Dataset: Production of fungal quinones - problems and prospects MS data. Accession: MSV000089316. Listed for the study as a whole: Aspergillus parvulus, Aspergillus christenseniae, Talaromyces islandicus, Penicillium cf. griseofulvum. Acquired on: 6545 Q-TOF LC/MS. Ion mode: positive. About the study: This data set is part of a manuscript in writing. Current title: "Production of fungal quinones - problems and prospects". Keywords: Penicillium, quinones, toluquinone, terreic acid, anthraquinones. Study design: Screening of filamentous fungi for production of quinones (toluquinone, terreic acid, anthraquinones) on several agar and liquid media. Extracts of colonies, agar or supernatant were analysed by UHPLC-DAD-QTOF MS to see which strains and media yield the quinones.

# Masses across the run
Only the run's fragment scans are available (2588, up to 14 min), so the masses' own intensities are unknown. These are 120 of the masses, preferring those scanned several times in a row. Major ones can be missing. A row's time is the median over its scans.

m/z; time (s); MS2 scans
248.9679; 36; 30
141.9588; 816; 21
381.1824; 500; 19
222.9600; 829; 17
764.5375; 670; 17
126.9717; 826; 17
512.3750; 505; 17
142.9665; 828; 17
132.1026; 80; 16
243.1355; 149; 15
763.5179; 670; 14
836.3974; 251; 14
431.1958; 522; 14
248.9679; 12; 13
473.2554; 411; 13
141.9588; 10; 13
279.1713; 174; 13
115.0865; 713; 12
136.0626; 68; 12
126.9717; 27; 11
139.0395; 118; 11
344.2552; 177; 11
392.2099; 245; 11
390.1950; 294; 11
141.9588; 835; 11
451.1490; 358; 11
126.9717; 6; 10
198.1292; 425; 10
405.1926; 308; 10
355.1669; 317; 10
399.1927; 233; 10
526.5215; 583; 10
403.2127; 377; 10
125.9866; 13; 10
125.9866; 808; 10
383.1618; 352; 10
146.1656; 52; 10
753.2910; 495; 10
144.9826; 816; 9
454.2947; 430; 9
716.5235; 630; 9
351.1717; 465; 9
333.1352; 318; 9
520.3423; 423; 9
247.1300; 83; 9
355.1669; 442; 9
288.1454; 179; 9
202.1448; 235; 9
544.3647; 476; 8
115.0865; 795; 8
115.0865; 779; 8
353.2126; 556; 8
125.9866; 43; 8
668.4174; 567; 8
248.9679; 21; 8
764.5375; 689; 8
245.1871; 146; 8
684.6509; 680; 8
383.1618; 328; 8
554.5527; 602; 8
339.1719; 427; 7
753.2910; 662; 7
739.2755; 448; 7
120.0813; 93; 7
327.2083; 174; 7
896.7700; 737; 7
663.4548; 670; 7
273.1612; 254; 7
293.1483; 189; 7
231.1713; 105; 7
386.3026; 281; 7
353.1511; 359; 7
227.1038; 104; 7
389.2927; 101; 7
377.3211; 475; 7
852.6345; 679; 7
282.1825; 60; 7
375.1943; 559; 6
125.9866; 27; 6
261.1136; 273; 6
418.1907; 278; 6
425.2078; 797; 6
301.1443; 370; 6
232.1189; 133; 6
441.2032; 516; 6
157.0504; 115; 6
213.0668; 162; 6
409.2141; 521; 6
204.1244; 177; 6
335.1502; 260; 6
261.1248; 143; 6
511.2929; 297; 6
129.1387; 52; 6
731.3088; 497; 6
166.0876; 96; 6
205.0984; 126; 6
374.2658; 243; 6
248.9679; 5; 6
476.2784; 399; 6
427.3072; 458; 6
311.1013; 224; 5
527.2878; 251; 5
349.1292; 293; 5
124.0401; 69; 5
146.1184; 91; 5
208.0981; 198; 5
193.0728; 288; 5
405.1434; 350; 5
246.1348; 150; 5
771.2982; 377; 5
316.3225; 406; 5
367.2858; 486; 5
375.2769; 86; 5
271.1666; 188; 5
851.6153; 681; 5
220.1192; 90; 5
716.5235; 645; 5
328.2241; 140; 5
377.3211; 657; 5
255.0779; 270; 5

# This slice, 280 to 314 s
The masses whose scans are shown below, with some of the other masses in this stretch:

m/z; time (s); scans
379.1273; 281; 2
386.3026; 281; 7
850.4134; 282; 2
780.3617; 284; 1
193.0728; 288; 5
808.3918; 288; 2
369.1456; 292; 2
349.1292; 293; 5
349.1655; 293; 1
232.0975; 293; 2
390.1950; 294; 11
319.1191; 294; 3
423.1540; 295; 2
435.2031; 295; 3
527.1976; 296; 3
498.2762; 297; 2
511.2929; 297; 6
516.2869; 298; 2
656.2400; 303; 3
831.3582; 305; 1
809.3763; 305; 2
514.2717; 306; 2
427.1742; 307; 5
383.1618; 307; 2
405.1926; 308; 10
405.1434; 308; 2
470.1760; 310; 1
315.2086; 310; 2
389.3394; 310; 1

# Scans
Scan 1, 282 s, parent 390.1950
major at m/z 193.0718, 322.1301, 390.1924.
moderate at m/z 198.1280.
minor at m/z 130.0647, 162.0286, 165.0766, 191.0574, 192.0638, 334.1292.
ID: [M+H]+ of Roquefortine C (C22H23N5O2); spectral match. C=CC(C)(C)C12CC3C(=O)NC(=Cc4cnc[nH]4)C(=O)N3C1Nc1ccccc12.
Peak formulas, by exact mass: m/z 390.1924 precursor; m/z 334.1292 C18H16N5O2+ (C4H8 lost); m/z 322.1301 C17H16N5O2+ from *C12CC3C(=O)NC(=Cc4cnc[nH]4)C(=O)N3C1Nc1ccccc12; m/z 198.1280 C14H16N+; m/z 193.0718 C8H9N4O2+; m/z 165.0766 C7H9N4O+; m/z 162.0286 C7H4N3O2+; m/z 130.0647 C9H8N+

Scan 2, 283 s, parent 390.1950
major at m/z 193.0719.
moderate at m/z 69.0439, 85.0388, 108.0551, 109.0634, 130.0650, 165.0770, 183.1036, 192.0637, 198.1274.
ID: Level 2: Roquefortine C | C22H23N5O2 | [M+H]+ | C=CC(C)(C)C12CC3C(=O)NC(=Cc4cnc[nH]4)C(=O)N3C1Nc1ccccc12 The isomer C=CC(C)(C)C12Cc3c(O)nc(Cc4c[nH]cn4)c(=O)n3C1Nc1ccccc12 fits about as well.
Peak formulas, by exact mass: m/z 198.1274 C14H16N+; m/z 193.0719 C8H9N4O2+; m/z 192.0637 C8H8N4O2+•; m/z 183.1036 C13H13N+•; m/z 165.0770 C7H9N4O+; m/z 130.0650 C9H8N+; m/z 109.0634 C5H7N3+•; m/z 108.0551 C5H6N3+; m/z 85.0388 C3H5N2O+; m/z 69.0439 C3H5N2+

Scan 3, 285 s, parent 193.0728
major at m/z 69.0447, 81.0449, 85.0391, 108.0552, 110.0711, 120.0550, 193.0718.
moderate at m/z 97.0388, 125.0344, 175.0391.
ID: Composition C8H9N4O2+; not identified further. Possibly formed in the source.
Peak formulas, by exact mass: m/z 193.0718 precursor; m/z 125.0344 C5H5N2O2+ (C3H4N2 lost); m/z 120.0550 C6H6N3+ (C2H3NO2 lost); m/z 110.0711 C5H8N3+ (C3HNO2 lost); m/z 108.0552 C5H6N3+ (C3H3NO2 lost); m/z 97.0388 C4H5N2O+ (C4H4N2O lost); m/z 85.0391 C3H5N2O+; m/z 81.0449 C4H5N2+; m/z 69.0447 C3H5N2+

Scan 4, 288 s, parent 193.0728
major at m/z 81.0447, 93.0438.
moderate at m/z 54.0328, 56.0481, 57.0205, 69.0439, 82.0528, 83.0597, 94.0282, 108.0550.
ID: Composition C8H9N4O2+; not identified further. Possibly formed in the source.
Peak formulas, by exact mass: m/z 108.0550 C5H6N3+ (C3H3NO2 lost); m/z 94.0282 C5H4NO+ (C3H5N3O lost); m/z 93.0438 C5H5N2+; m/z 83.0597 C4H7N2+; m/z 81.0447 C4H5N2+; m/z 69.0439 C3H5N2+; m/z 54.0328 C3H4N+

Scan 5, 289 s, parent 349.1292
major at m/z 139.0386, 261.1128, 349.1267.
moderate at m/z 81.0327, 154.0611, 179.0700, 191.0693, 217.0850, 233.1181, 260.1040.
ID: Best ion formula, uncertain: C18H21O7+. This scan alone may not settle the call.
Peak formulas, by exact mass: m/z 349.1267 precursor; m/z 261.1128 C15H17O4+ (C3H4O3 lost); m/z 260.1040 C15H16O4+•; m/z 217.0850 C13H13O3+; m/z 191.0693 C11H11O3+; m/z 179.0700 C10H11O3+; m/z 154.0611 C8H10O3+•; m/z 139.0386 C7H7O3+; m/z 81.0327 C5H5O+

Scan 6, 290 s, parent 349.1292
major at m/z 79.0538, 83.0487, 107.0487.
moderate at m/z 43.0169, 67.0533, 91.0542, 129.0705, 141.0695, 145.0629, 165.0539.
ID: Best ion formula, uncertain: C18H21O7+.
Peak formulas, by exact mass: m/z 165.0539 C9H9O3+; m/z 141.0695 C11H9+; m/z 107.0487 C7H7O+; m/z 91.0542 C7H7+; m/z 83.0487 C5H7O+; m/z 79.0538 C6H7+; m/z 67.0533 C5H7+; m/z 43.0169 C2H3O+

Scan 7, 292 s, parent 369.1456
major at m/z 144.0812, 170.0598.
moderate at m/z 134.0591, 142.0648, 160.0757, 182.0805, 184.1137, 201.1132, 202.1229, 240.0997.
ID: C20H21N2O5+; most likely C20H20N2O5 as [M+H]+. No structure assigned. This scan alone may not settle the call.
Peak formulas, by exact mass: m/z 240.0997 C12H16O5+•; m/z 202.1229 C13H16NO+; m/z 201.1132 C13H15NO+•; m/z 182.0805 C9H12NO3+; m/z 170.0598 C11H8NO+; m/z 160.0757 C10H10NO+; m/z 144.0812 C10H10N+; m/z 142.0648 C10H8N+; m/z 134.0591 C8H8NO+

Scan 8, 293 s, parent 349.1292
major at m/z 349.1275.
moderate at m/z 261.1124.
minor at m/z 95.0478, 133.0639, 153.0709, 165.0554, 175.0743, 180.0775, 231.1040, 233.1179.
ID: Best ion formula, uncertain: C18H21O7+. This scan alone may not settle the call.
Peak formulas, by exact mass: m/z 349.1275 precursor; m/z 261.1124 C15H17O4+ (C3H4O3 lost); m/z 233.1179 C14H17O3+; m/z 175.0743 C11H11O2+; m/z 133.0639 C9H9O+

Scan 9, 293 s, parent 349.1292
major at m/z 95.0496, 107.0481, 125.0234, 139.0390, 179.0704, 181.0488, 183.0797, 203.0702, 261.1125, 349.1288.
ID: Best ion formula, uncertain: C18H21O7+. This scan alone may not settle the call.
Peak formulas, by exact mass: m/z 349.1288 precursor; m/z 261.1125 C15H17O4+ (C3H4O3 lost); m/z 203.0702 C12H11O3+; m/z 183.0797 C13H11O+; m/z 181.0488 C9H9O4+; m/z 179.0704 C10H11O3+; m/z 139.0390 C7H7O3+; m/z 125.0234 C6H5O3+; m/z 107.0481 C7H7O+; m/z 95.0496 C6H7O+

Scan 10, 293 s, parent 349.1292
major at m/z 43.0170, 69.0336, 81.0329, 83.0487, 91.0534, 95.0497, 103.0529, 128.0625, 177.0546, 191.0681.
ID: Best ion formula, uncertain: C18H21O7+.
Peak formulas, by exact mass: m/z 177.0546 C10H9O3+; m/z 128.0625 C10H8+•; m/z 95.0497 C6H7O+; m/z 91.0534 C7H7+; m/z 83.0487 C5H7O+; m/z 81.0329 C5H5O+; m/z 69.0336 C4H5O+; m/z 43.0170 C2H3O+

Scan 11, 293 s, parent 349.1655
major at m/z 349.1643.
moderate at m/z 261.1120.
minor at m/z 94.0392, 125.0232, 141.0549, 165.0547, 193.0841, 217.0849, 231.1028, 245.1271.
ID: Best ion formula, uncertain: C19H25O6+.
Peak formulas, by exact mass: m/z 349.1643 precursor; m/z 261.1120 C15H17O4+ (C4H8O2 lost); m/z 217.0849 C13H13O3+; m/z 165.0547 C9H9O3+; m/z 141.0549 C7H9O3+; m/z 125.0232 C6H5O3+

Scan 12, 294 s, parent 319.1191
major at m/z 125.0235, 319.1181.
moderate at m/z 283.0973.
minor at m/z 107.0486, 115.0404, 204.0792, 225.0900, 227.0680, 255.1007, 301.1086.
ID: C17H19O6+; most likely C17H18O6 as [M+H]+. No structure assigned.
Peak formulas, by exact mass: m/z 319.1181 precursor; m/z 255.1007 C16H15O3+ (CH2O2 + H2O lost); m/z 225.0900 C15H13O2+ (C2H6O4 lost); m/z 125.0235 C6H5O3+; m/z 107.0486 C7H7O+

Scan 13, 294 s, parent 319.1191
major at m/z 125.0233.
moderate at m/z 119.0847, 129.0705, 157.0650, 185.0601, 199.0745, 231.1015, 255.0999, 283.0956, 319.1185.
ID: Best ion formula, uncertain: C17H19O6+.
Candidates for C17H18O6 [M+H]+, with the chance of each: Agarotetrol, O=c1cc(CCc2ccccc2)oc2c1C(O)C(O)C(O)C2O (0.23); none of these (0.77)
Peak formulas, by exact mass: m/z 319.1185 precursor; m/z 283.0956 C17H15O4+ (2 H2O lost); m/z 255.0999 C16H15O3+ (CH2O2 + H2O lost); m/z 231.1015 C14H15O3+ (C3H4O3 lost); m/z 199.0745 C13H11O2+; m/z 185.0601 C12H9O2+; m/z 157.0650 C11H9O+; m/z 129.0705 C10H9+; m/z 125.0233 C6H5O3+; m/z 119.0847 C9H11+

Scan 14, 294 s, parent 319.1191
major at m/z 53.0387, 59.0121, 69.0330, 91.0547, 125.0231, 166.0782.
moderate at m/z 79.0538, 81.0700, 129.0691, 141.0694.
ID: C17H19O6+; most likely C17H18O6 as [M+H]+. No structure assigned.
Peak formulas, by exact mass: m/z 166.0782 C13H10+•; m/z 141.0694 C11H9+; m/z 129.0691 C10H9+; m/z 125.0231 C6H5O3+; m/z 91.0547 C7H7+; m/z 81.0700 C6H9+; m/z 79.0538 C6H7+; m/z 69.0330 C4H5O+; m/z 59.0121 C2H3O2+; m/z 53.0387 C4H5+

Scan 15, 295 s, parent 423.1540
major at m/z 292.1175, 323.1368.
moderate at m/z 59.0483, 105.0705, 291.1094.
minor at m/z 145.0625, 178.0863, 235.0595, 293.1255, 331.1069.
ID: Mass differences fit C5H8O4 to 291.1094. Fragments with one fitting formula: 105.0705 C8H9+, 59.0483 C3H7O+.

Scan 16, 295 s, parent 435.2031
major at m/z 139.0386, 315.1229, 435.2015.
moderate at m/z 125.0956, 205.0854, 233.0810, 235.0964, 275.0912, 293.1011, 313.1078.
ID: Tentatively Asteltoxin B, CCC1OC2OC(C3OC3C=CC=Cc3oc(=O)cc(OC)c3C)C(O)C2(C)C1(C)O or a related isomer (C23H30O8, [M+H]+).
Candidates for C23H30O8 [M+H]+, with the chance of each: Asteltoxin B, CCC1OC2OC(C3OC3C=CC=Cc3oc(=O)cc(OC)c3C)C(O)C2(C)C1(C)O (0.19); CCC1OC2OC3C(O)C(C=CC=Cc4oc(=O)cc(OC)c4C)OC3C2(C)C1(C)O (0.14); CCC1OC2(C)C(O)C(C3OC3C=CC=Cc3oc(=O)cc(OC)c3C)OC1(C)C2O (in silico) (0.03); none of these (0.64)
Peak formulas, by exact mass: m/z 435.2015 precursor; m/z 315.1229 C18H19O5+; m/z 293.1011 C15H17O6+; m/z 275.0912 C15H15O5+; m/z 235.0964 C13H15O4+; m/z 233.0810 C13H13O4+; m/z 205.0854 C12H13O3+; m/z 139.0386 C7H7O3+; m/z 125.0956 C8H13O+

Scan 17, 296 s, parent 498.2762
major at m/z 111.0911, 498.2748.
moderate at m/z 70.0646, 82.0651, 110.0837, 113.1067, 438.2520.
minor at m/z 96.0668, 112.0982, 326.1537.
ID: Fragments with one fitting formula: 113.1067 C6H13N2+, 111.0911 C6H11N2+, 82.0651 C5H8N+, 70.0646 C4H8N+. Often a marker: 70.0646 (proline immonium); isomers are possible.

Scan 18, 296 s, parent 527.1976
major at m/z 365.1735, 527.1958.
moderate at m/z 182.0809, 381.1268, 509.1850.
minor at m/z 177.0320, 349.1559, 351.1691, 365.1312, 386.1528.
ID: Mass differences fit H2O to 509.1850.

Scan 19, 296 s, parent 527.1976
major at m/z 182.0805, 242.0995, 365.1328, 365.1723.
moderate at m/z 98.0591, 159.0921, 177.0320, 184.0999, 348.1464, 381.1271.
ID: Not annotated.

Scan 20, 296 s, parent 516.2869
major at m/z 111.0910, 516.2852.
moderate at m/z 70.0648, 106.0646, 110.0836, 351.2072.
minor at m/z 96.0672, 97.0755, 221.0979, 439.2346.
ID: Fragments with one fitting formula: 111.0910 C6H11N2+, 106.0646 C7H8N+, 70.0648 C4H8N+. Often a marker: 70.0648 (proline immonium); isomers are possible. Formula candidates: C31H38N3O4+, score 0.22.

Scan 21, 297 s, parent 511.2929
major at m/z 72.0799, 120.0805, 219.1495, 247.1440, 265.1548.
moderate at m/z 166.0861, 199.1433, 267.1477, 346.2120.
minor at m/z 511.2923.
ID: Likely Bilaid A, CC(C)C(NC(=O)C(N)Cc1ccccc1)C(=O)NC(C(=O)NC(Cc1ccccc1)C(=O)O)C(C)C or a close isomer (C28H38N4O5, [M+H]+).
Peak formulas, by exact mass: m/z 511.2923 precursor; m/z 346.2120 C19H28N3O3+; m/z 267.1477 C17H19N2O+; m/z 265.1548 C14H21N2O3+; m/z 247.1440 C14H19N2O2+; m/z 219.1495 C13H19N2O+; m/z 199.1433 C10H19N2O2+; m/z 166.0861 C9H12NO2+; m/z 120.0805 C8H10N+; m/z 72.0799 C4H10N+

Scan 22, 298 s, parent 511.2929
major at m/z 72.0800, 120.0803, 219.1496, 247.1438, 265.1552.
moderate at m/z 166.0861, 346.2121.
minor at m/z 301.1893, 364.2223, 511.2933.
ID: Likely Bilaid A, CC(C)C(NC(=O)C(N)Cc1ccccc1)C(=O)NC(C(=O)NC(Cc1ccccc1)C(=O)O)C(C)C or a close isomer (C28H38N4O5, [M+H]+).
Peak formulas, by exact mass: m/z 511.2933 precursor; m/z 364.2223 C19H30N3O4+; m/z 346.2121 C19H28N3O3+; m/z 301.1893 C18H25N2O2+; m/z 265.1552 C14H21N2O3+; m/z 247.1438 C14H19N2O2+; m/z 219.1496 C13H19N2O+; m/z 166.0861 C9H12NO2+; m/z 120.0803 C8H10N+; m/z 72.0800 C4H10N+

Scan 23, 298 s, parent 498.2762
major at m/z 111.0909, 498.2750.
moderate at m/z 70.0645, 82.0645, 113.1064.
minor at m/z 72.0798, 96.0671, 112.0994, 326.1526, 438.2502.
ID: Fragments with one fitting formula: 113.1064 C6H13N2+, 111.0909 C6H11N2+, 82.0645 C5H8N+, 72.0798 C4H10N+, 70.0645 C4H8N+. Often a marker: 70.0645 (proline immonium); isomers are possible.

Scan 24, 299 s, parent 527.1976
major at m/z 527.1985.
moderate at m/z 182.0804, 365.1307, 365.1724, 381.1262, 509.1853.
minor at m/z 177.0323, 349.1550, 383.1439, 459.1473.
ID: No annotation.

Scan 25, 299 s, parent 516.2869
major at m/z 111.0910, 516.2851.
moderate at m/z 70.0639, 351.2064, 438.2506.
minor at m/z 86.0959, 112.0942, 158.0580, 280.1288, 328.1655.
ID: Fragments with one fitting formula: 111.0910 C6H11N2+, 86.0959 C5H12N+.

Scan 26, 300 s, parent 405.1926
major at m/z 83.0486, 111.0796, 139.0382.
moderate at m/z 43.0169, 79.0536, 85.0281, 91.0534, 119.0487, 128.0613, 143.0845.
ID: [M+H]+, C22H28O7, COc1cc(=O)oc(C=CC=CC=CC2OC3OC(C)C(C)(O)C3(C)C2O)c1C, Asteltoxin C [level 2].
Peak formulas, by exact mass: m/z 143.0845 C11H11+; m/z 139.0382 C7H7O3+ from *c1oc(=O)cc(OC)c1C; m/z 128.0613 C10H8+•; m/z 119.0487 C8H7O+; m/z 111.0796 C7H11O+; m/z 91.0534 C7H7+; m/z 85.0281 C4H5O2+; m/z 83.0486 C5H7O+; m/z 79.0536 C6H7+; m/z 43.0169 C2H3O+

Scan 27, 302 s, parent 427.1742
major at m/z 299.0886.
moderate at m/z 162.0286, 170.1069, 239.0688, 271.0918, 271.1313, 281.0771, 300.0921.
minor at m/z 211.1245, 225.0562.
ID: Elutes with scan 26, and together they fit one molecule, C22H28O7, as [M+H]+ there and [M+Na]+ here. Likely Asteltoxin C, COc1cc(=O)oc(C=CC=CC=CC2OC3OC(C)C(C)(O)C3(C)C2O)c1C or a close isomer (C22H28O7, [M+Na]+).
Candidates for C22H28O7 [M+Na]+, with the chance of each: Asteltoxin C, COc1cc(=O)oc(C=CC=CC=CC2OC3OC(C)C(C)(O)C3(C)C2O)c1C (0.37); none of these (0.63)
Peak formulas, by exact mass: m/z 299.0886 C15H16NaO5+; m/z 281.0771 C15H14NaO4+; m/z 271.1313 C17H19O3+; m/z 271.0918 C14H16NaO4+; m/z 239.0688 C15H11O3+; m/z 162.0286 C7H7NaO3+•

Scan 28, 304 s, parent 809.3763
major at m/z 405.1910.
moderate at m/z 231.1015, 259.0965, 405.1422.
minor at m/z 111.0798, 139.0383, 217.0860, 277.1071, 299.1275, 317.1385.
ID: Comes out with scan 26, and together they fit one molecule, C22H28O7, as [M+H]+ there and [2M+H]+ here. That would make the ion C44H57O14+.
Peak formulas, by exact mass: m/z 405.1910 C22H29O7+; m/z 317.1385 C18H21O5+; m/z 299.1275 C18H19O4+; m/z 277.1071 C15H17O5+; m/z 259.0965 C15H15O4+; m/z 231.1015 C14H15O3+; m/z 217.0860 C13H13O3+; m/z 139.0383 C7H7O3+; m/z 111.0798 C7H11O+

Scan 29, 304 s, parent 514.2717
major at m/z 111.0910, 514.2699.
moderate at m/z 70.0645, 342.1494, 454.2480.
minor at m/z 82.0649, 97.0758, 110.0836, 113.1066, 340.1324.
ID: Mass differences fit C2H4O2 to 454.2480. Fragments with one fitting formula: 113.1066 C6H13N2+, 111.0910 C6H11N2+, 97.0758 C5H9N2+, 82.0649 C5H8N+, 70.0645 C4H8N+. Often a marker: 70.0645 (proline immonium); isomers are possible.

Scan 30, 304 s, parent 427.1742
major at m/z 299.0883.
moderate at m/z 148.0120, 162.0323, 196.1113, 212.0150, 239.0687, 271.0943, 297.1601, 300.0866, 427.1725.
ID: Comes out with scan 26, and together they fit one molecule, C22H28O7, as [M+H]+ there and [M+Na]+ here. Tentatively Asteltoxin C, COc1cc(=O)oc(C=CC=CC=CC2OC3OC(C)C(C)(O)C3(C)C2O)c1C or a related isomer (C22H28O7, [M+Na]+).
Candidates for C22H28O7 [M+Na]+, with the chance of each: Asteltoxin C, COc1cc(=O)oc(C=CC=CC=CC2OC3OC(C)C(C)(O)C3(C)C2O)c1C (0.44); none of these (0.56)
Peak formulas, by exact mass: m/z 427.1725 precursor; m/z 299.0883 C15H16NaO5+; m/z 239.0687 C15H11O3+

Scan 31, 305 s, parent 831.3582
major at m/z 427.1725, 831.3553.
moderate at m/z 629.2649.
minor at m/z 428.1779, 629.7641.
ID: Appears at about the same time as scan 26, and together they fit one molecule, C22H28O7, as [M+H]+ there and [2M+Na]+ here. Tentatively Asteltoxin C, COc1cc(=O)oc(C=CC=CC=CC2OC3OC(C)C(C)(O)C3(C)C2O)c1C or a related isomer (C22H28O7, [2M+Na]+). Another ion of the same compound would help confirm this.

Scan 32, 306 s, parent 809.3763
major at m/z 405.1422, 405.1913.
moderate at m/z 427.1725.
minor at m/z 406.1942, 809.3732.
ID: Appears at about the same time as scan 26, and together they fit one molecule, C22H28O7, as [M+H]+ there and [2M+H]+ here. So this ion is probably C44H57O14+.
Peak formulas, by exact mass: m/z 809.3732 precursor; m/z 427.1725 C24H27O7+; m/z 405.1913 C22H29O7+

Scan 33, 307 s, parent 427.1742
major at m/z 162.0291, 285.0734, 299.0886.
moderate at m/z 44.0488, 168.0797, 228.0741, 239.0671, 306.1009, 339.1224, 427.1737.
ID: Elutes with scan 26, and together they fit one molecule, C22H28O7, as [M+H]+ there and [M+Na]+ here. From this scan alone: Fragments with one fitting formula: 44.0488 C2H6N+.

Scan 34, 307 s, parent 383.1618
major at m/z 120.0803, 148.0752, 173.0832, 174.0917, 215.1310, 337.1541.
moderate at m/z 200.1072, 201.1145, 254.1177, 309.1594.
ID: Reads as calcium adduct ion (CaC17H29NO6+).

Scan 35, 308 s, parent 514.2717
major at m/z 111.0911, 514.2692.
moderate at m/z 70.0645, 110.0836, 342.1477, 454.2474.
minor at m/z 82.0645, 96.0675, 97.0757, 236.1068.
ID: Mass differences fit C2H4O2 to 454.2474. Fragments with one fitting formula: 111.0911 C6H11N2+, 97.0757 C5H9N2+, 82.0645 C5H8N+, 70.0645 C4H8N+. Often a marker: 70.0645 (proline immonium); isomers are possible.

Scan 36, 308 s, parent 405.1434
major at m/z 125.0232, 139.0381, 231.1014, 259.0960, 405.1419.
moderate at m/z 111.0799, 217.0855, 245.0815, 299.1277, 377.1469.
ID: C21H22N2NaO5+; most likely C21H22N2O5 as [M+Na]+. No structure assigned. Another ion of the same compound would help confirm this.
Peak formulas, by exact mass: m/z 405.1419 precursor; m/z 377.1469 C20H22N2NaO4+ (CO lost); m/z 299.1277 C18H19O4+; m/z 259.0960 C15H15O4+; m/z 245.0815 C14H13O4+; m/z 231.1014 C14H15O3+; m/z 217.0855 C13H13O3+; m/z 139.0381 C7H7O3+; m/z 125.0232 C6H5O3+; m/z 111.0799 C7H11O+

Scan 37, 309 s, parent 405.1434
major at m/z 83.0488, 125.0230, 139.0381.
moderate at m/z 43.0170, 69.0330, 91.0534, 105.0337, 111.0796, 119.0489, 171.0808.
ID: Fragments with one fitting formula: 91.0534 C7H7+, 43.0170 C2H3O+. Often a marker: 91.0534 (benzyl or tropylium); isomers are possible. Formula candidates: C17H25O11+, score 0.17; C18H21N4O7+, score 0.09.

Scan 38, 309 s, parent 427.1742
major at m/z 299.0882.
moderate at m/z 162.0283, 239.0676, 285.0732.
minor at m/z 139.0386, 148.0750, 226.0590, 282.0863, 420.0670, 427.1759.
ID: Elutes with scan 26, and the two masses fit one molecule, C22H28O7, as [M+H]+ there and [M+Na]+ here. Likely Asteltoxin C, COc1cc(=O)oc(C=CC=CC=CC2OC3OC(C)C(C)(O)C3(C)C2O)c1C or a close isomer (C22H28O7, [M+Na]+).
Candidates for C22H28O7 [M+Na]+, with the chance of each: Asteltoxin C, COc1cc(=O)oc(C=CC=CC=CC2OC3OC(C)C(C)(O)C3(C)C2O)c1C (0.37); none of these (0.63)
Peak formulas, by exact mass: m/z 427.1759 precursor; m/z 299.0882 C15H16NaO5+; m/z 285.0732 C14H14NaO5+; m/z 239.0676 C13H12NaO3+; m/z 162.0283 C7H7NaO3+•; m/z 139.0386 C7H7O3+

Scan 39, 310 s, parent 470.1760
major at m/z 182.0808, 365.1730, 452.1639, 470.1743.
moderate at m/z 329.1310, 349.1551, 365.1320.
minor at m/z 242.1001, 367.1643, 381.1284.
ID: Best ion formula, uncertain: C24H28N3O5S+.
Candidates for C24H27N3O5S [M+H]+, with the chance of each: NC(=O)c1ccc(S(=O)(=O)N2CCC(CC(=O)O)C(CC3=NCCc4ccccc43)C2)cc1 (0.32); none of these (0.68)
Peak formulas, by exact mass: m/z 470.1743 precursor; m/z 452.1639 C24H26N3O4S+ (H2O lost); m/z 367.1643 C21H23N2O4+; m/z 365.1730 C23H25O4+; m/z 365.1320 C21H21N2O2S+; m/z 329.1310 C18H21N2O2S+; m/z 242.1001 C15H16NS+; m/z 182.0808 C9H12NO3+

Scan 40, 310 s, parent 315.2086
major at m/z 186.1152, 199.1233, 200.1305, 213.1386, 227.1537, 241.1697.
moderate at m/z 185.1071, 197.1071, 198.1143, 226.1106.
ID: C19H27N2O2+; most likely C19H26N2O2 as [M+H]+. No structure assigned.
Peak formulas, by exact mass: m/z 241.1697 C16H21N2+ (C3H6O2 lost); m/z 227.1537 C15H19N2+ (C4H8O2 lost); m/z 226.1106 C14H14N2O+•; m/z 213.1386 C14H17N2+; m/z 200.1305 C13H16N2+•; m/z 199.1233 C13H15N2+; m/z 198.1143 C13H14N2+•; m/z 197.1071 C13H13N2+; m/z 186.1152 C12H14N2+•; m/z 185.1071 C12H13N2+

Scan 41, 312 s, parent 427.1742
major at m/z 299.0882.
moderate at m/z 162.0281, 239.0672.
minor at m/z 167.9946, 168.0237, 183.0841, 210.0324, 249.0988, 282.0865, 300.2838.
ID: Elutes with scan 26, and the two masses fit one molecule, C22H28O7, as [M+H]+ there and [M+Na]+ here. Tentatively Asteltoxin C, COc1cc(=O)oc(C=CC=CC=CC2OC3OC(C)C(C)(O)C3(C)C2O)c1C or a related isomer (C22H28O7, [M+Na]+).
Candidates for C22H28O7 [M+Na]+, with the chance of each: Asteltoxin C, COc1cc(=O)oc(C=CC=CC=CC2OC3OC(C)C(C)(O)C3(C)C2O)c1C (0.32); none of these (0.68)
Peak formulas, by exact mass: m/z 299.0882 C15H16NaO5+; m/z 239.0672 C13H12NaO3+; m/z 162.0281 C7H7NaO3+•

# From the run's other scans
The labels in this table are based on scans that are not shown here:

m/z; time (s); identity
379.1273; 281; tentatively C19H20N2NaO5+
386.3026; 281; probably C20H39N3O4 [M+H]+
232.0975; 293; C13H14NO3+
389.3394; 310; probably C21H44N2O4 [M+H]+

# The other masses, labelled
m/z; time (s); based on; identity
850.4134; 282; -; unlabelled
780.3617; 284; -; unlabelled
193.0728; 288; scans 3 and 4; C8H9N4O2+
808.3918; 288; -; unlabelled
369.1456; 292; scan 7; probably C20H20N2O5 [M+H]+
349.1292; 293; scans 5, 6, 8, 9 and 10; tentatively C18H21O7+
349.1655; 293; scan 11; tentatively C19H25O6+
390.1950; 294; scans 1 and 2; putatively Roquefortine C, C22H23N5O2 [M+H]+
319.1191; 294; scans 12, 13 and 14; probably C17H18O6 [M+H]+
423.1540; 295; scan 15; unlabelled
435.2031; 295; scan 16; tentatively Asteltoxin B or an isomer, C23H30O8 [M+H]+
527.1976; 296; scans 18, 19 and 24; unlabelled
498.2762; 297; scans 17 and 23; unlabelled
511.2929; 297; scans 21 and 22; likely Bilaid A or an isomer, C28H38N4O5 [M+H]+
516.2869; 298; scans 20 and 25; unlabelled
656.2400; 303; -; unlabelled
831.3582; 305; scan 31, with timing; probably [2M+Na]+ of the molecule that gives 405.1926 (putatively Asteltoxin C)
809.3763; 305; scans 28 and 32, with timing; probably [2M+H]+ of the molecule that gives 405.1926 (putatively Asteltoxin C)
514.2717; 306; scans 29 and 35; unlabelled
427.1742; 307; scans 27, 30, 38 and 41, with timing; probably [M+Na]+ of the molecule that gives 405.1926 (putatively Asteltoxin C)
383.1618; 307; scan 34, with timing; probably [M+H]+ of the molecule that gives 405.1434 (C21H22N2O5)
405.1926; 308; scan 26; putatively Asteltoxin C, C22H28O7 [M+H]+
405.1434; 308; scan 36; probably C21H22N2O5 [M+Na]+
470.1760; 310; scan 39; tentatively C24H28N3O5S+
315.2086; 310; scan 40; probably C19H26N2O2 [M+H]+

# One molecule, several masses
- At 308 s, 4 masses probably come from one molecule, putatively Asteltoxin C (C22H28O7): 405.1926 [M+H]+, 427.1742 [M+Na]+, 809.3763 [2M+H]+ and 831.3582 [2M+Na]+.
- At 308 s, 2 masses probably come from one molecule, C21H22N2O5: 405.1434 [M+Na]+ and 383.1618 [M+H]+.